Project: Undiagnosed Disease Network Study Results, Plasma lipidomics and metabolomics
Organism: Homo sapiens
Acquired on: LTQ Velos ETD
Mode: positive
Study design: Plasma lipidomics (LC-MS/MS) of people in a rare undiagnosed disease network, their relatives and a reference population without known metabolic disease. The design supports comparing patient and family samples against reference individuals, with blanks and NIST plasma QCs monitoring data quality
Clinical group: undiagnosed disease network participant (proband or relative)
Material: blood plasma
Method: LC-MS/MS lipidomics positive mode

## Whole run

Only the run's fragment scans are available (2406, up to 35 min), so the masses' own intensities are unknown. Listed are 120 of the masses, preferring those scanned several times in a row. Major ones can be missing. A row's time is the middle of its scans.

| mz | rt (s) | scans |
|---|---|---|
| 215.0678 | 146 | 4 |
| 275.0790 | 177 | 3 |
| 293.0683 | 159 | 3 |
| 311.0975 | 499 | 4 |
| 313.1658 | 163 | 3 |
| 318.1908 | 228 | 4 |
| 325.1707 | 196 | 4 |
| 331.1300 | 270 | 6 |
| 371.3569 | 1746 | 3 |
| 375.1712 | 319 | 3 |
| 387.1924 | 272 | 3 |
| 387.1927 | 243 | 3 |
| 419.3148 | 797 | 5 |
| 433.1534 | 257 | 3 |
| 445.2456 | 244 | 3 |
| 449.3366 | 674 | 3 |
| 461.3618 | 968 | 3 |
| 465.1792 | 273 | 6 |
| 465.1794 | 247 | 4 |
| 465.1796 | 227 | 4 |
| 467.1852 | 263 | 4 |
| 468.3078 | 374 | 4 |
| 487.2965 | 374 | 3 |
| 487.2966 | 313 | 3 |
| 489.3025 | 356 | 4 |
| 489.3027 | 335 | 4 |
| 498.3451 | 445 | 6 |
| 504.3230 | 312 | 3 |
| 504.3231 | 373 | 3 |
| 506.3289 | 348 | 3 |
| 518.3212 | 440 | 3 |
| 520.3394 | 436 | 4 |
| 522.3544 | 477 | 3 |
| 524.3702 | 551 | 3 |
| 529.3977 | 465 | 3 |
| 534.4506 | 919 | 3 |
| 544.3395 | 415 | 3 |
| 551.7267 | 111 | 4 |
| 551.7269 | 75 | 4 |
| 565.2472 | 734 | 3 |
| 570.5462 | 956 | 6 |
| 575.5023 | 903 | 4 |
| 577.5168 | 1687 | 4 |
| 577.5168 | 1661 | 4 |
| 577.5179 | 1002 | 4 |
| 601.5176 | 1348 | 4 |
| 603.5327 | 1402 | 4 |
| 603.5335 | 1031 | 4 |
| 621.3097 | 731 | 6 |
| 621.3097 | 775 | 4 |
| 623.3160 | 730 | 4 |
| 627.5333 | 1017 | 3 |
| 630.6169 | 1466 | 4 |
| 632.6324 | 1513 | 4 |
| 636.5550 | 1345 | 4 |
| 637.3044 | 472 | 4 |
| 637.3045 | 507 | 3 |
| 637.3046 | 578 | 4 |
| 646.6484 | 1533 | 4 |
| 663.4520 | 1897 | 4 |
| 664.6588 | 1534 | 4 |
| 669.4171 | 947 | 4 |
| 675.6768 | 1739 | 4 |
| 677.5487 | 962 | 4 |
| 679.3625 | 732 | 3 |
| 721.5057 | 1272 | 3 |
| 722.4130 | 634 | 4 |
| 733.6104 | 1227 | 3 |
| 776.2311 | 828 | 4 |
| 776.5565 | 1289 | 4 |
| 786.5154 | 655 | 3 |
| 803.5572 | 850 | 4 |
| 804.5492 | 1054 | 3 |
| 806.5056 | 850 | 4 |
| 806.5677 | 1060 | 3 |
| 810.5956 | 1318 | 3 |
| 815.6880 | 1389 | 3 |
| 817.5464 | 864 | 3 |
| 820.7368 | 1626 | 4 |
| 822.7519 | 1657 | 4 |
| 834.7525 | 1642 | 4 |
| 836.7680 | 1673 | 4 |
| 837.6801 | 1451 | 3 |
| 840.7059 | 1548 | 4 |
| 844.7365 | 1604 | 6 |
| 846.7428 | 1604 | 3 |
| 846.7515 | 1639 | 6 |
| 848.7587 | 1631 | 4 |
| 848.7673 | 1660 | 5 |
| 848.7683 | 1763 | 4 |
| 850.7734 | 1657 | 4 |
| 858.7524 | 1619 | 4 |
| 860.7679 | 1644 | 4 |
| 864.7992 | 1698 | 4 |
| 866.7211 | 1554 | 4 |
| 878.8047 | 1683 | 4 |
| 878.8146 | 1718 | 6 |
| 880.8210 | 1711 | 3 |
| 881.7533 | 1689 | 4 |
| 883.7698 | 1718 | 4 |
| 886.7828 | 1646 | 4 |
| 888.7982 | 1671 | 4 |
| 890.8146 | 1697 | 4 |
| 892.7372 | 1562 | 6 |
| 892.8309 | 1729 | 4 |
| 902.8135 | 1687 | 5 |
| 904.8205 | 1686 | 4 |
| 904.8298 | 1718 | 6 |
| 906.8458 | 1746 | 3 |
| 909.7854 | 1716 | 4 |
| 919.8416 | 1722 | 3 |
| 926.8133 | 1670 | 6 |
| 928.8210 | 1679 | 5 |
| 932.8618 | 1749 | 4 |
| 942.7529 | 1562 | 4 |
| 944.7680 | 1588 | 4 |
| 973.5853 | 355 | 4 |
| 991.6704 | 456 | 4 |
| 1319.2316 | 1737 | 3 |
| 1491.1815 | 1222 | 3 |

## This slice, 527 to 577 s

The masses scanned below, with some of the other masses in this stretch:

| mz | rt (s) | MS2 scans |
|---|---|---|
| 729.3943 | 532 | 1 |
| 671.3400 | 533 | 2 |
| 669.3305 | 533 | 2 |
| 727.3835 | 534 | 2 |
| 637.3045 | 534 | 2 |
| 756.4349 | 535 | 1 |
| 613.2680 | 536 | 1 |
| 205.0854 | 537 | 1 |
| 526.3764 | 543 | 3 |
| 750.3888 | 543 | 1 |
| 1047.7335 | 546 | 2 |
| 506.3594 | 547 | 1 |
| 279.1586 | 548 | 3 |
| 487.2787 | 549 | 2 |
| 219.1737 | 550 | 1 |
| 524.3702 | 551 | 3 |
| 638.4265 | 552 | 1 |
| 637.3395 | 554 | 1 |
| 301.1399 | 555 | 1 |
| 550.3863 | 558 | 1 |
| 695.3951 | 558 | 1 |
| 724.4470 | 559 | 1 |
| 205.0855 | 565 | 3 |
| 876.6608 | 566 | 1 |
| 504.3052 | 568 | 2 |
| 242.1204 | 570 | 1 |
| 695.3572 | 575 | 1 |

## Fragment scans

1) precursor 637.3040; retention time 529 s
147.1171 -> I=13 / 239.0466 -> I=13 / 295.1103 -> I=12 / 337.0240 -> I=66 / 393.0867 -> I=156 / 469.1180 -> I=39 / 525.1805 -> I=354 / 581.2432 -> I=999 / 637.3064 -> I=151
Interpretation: Mass differences fit C4H8 to 581.2432. Candidate ion formulas, none certain: C29H49O15+, score 0.75. Top candidate: [M+H]+ of C29H48O15. If C29H49O15+: assigned ions: 581.2432 C25H41O15+, 525.1805 C21H33O15+, 393.0867 C11H21O15+.

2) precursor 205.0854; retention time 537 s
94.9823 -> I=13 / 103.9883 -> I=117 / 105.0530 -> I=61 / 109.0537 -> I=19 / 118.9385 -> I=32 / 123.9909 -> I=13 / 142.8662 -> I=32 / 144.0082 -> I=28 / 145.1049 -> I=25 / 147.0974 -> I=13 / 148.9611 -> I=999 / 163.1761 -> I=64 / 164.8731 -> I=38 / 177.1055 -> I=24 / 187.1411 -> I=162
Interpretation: Best ion formula, uncertain: C12H13O3+. A better scan would help confirm this. Much of the strong signal is not assigned to this ion.

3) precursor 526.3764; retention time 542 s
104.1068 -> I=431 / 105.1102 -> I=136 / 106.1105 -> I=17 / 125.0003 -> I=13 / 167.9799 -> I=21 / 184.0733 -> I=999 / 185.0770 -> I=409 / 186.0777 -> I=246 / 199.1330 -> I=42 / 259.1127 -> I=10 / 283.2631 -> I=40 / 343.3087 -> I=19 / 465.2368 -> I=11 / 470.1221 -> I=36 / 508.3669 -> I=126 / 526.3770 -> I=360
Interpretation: Ion formula C26H55NO7P+; adduct and structure open. Class: Glycerophospholipids. The selected precursor is its M+2 isotope peak.

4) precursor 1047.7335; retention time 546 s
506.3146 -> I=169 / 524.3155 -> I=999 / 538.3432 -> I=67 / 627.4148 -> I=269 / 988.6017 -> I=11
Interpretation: Ion formula C52H109N2O14P2+; adduct and structure open. A better scan would help confirm this. Much of the strong signal is not assigned to this ion.

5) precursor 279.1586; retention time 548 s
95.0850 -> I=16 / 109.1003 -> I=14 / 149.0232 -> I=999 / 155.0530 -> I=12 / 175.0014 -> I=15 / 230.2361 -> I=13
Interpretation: Tentatively Dibutyl phthalate, CCCCOC(=O)c1ccccc1C(=O)OCCCC or a related isomer (C16H22O4, [M+H]+). Class: Benzene and substituted derivatives.
Peaks:
  149.0232: C8H5O3+

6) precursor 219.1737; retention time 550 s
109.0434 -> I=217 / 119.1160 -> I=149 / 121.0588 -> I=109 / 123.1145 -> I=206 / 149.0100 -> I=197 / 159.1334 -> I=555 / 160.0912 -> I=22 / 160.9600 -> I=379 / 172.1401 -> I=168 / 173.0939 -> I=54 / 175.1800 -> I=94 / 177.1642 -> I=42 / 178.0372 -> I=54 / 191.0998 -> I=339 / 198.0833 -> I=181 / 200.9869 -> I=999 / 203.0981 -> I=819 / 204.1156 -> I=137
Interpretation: Ion formula C15H23O+; adduct and structure open. A better scan would help confirm this. Much of the strong signal is not assigned to this ion.

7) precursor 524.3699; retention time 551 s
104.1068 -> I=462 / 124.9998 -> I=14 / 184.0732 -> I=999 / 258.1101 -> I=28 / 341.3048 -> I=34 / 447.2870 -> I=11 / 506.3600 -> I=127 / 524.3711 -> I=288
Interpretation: Level 3: LPC 18:0 | C26H54NO7P | [M+H]+. The spectrum gives chain length, not branching or attachment site.
Peaks:
  524.3711: precursor
  506.3600: C26H53NO6P+ loss of H2O
  184.0732: C5H15NO4P+
  104.1068: C5H14NO+

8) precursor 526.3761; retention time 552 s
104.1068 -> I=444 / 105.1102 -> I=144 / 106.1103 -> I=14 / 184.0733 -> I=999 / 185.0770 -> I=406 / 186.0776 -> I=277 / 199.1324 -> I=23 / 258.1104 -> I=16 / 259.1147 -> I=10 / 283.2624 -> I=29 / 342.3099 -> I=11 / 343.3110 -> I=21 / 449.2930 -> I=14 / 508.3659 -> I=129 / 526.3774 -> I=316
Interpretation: Ion formula C26H55NO7P+; adduct and structure open. Class: Glycerophospholipids. The selected precursor is its M+2 isotope peak.

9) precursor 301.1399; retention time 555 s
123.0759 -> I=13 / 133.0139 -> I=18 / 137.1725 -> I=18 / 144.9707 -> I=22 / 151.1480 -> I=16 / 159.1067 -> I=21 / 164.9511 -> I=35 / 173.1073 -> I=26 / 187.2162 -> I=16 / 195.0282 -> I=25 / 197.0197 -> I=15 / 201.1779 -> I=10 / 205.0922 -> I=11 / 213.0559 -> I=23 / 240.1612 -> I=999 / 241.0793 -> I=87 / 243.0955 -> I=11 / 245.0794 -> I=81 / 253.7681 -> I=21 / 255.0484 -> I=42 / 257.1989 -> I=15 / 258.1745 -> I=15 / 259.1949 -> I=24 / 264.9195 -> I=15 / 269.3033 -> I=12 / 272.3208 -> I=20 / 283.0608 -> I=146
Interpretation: Ion formula C16H22NaO4+; adduct and structure open. This ion alone may not settle the call.

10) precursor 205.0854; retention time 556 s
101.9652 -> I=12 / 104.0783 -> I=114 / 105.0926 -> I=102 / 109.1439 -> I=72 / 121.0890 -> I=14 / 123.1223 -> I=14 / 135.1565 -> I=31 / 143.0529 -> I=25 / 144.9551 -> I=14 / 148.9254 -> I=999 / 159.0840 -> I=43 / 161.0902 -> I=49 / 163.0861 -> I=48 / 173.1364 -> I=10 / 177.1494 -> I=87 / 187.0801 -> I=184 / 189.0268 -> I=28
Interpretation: Best ion formula, uncertain: C12H13O3+. A better scan would help confirm this. Much of the strong signal is not assigned to this ion.

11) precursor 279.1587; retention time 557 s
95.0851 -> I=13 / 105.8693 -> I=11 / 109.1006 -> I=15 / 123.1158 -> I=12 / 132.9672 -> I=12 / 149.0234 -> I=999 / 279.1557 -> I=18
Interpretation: Tentatively Dibutyl phthalate, CCCCOC(=O)c1ccccc1C(=O)OCCCC or a related isomer (C16H22O4, [M+H]+). Class: Benzene and substituted derivatives.
Peaks:
  279.1557: precursor
  149.0234: C8H5O3+

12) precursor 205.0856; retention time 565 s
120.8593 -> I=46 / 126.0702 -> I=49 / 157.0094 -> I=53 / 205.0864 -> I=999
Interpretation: Best ion formula, uncertain: C12H13O3+.

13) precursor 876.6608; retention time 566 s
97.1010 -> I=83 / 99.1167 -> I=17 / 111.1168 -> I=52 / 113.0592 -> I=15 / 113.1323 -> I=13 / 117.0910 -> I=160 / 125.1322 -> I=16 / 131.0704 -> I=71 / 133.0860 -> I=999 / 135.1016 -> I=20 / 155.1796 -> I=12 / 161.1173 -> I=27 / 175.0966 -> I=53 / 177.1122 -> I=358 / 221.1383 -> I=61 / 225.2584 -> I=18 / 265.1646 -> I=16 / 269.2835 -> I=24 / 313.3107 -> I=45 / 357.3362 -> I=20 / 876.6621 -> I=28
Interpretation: C44H94NO15+; most likely C44H90O15 as [M+NH4]+. No structure assigned. Class: Organooxygen compounds.
Peaks:
  876.6621: precursor
  313.3107: C20H41O2+
  221.1383: C10H21O5+
  177.1122: C8H17O4+
  175.0966: C8H15O4+
  133.0860: C6H13O3+
  131.0704: C6H11O3+
  117.0910: C6H13O2+
  111.1168: C8H15+
  97.1010: C7H13+
Chance of each structure for C44H90O15 [M+NH4]+:
  CCCCCCCCCCCCCCCCOCCOCCOCCOCCOCCOCCOCCOCCOCCOCCOCCOCCOCCOCCO, p=48%
  other, p=52%

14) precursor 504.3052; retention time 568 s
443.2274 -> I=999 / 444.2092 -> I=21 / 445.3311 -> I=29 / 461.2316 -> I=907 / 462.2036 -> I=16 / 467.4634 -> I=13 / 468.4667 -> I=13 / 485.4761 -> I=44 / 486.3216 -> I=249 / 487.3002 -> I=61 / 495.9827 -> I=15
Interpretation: Ion formula C23H48NNaO7P+; adduct and structure open. A better scan would help confirm this. Much of the strong signal is not assigned to this ion.

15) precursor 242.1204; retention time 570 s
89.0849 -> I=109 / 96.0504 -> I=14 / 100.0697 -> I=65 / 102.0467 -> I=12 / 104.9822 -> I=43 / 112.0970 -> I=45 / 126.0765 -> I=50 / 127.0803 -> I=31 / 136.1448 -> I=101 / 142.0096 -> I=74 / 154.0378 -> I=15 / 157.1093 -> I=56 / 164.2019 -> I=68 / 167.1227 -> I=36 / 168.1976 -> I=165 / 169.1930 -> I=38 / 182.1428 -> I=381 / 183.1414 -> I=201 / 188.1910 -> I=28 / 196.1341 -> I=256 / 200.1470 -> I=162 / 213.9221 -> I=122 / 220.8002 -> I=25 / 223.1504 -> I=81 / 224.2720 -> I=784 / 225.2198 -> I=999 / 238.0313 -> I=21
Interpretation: Best ion formula, uncertain: C12H20NO2S+. A better scan would help confirm this. Much of the strong signal is not assigned to this ion.

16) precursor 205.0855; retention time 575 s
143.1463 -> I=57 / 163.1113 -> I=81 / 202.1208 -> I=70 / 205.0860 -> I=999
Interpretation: Best ion formula, uncertain: C12H13O3+.

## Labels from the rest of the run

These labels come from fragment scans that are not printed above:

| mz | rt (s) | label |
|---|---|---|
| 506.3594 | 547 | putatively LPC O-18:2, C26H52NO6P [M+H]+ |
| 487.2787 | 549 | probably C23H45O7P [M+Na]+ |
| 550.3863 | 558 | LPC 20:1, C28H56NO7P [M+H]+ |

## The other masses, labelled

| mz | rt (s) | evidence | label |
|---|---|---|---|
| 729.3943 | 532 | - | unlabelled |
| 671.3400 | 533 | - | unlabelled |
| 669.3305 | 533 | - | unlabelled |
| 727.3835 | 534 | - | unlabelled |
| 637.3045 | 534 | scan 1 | unlabelled |
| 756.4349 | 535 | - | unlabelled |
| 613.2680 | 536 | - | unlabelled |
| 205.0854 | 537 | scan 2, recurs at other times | tentatively C12H13O3+ (the spectrum may be mixed) (perhaps background, or a peak's tail) |
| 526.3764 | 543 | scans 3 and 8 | perhaps an isotope peak of C26H55NO7P+ |
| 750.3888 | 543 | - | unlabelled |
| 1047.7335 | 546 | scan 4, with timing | probably [2M+H]+ of the molecule that gives 524.3702 (LPC 18:0) |
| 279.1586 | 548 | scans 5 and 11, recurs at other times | tentatively Dibutyl phthalate or an isomer, C16H22O4 [M+H]+, usually a lab contaminant (perhaps background, or a peak's tail) |
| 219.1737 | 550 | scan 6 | probably C15H23O+ (the spectrum may be mixed) |
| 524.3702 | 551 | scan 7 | LPC 18:0, C26H54NO7P [M+H]+ |
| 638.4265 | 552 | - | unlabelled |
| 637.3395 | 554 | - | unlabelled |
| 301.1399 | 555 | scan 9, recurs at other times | probably C16H22NaO4+ (perhaps background, or a peak's tail) |
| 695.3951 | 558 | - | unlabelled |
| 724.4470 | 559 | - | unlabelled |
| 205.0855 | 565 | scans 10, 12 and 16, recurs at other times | tentatively C12H13O3+ (the spectrum may be mixed) (perhaps background, or a peak's tail) |
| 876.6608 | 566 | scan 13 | probably C44H90O15 [M+NH4]+ |
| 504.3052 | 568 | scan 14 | probably C23H48NNaO7P+ (the spectrum may be mixed) |
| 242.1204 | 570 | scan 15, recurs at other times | tentatively C12H20NO2S+ (the spectrum may be mixed) (perhaps background, or a peak's tail) |
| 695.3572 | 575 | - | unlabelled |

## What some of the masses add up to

- At 551 s, 2 masses probably come from one molecule, LPC 18:0 (C26H54NO7P): 524.3702 [M+H]+ and 1047.7335 [2M+H]+.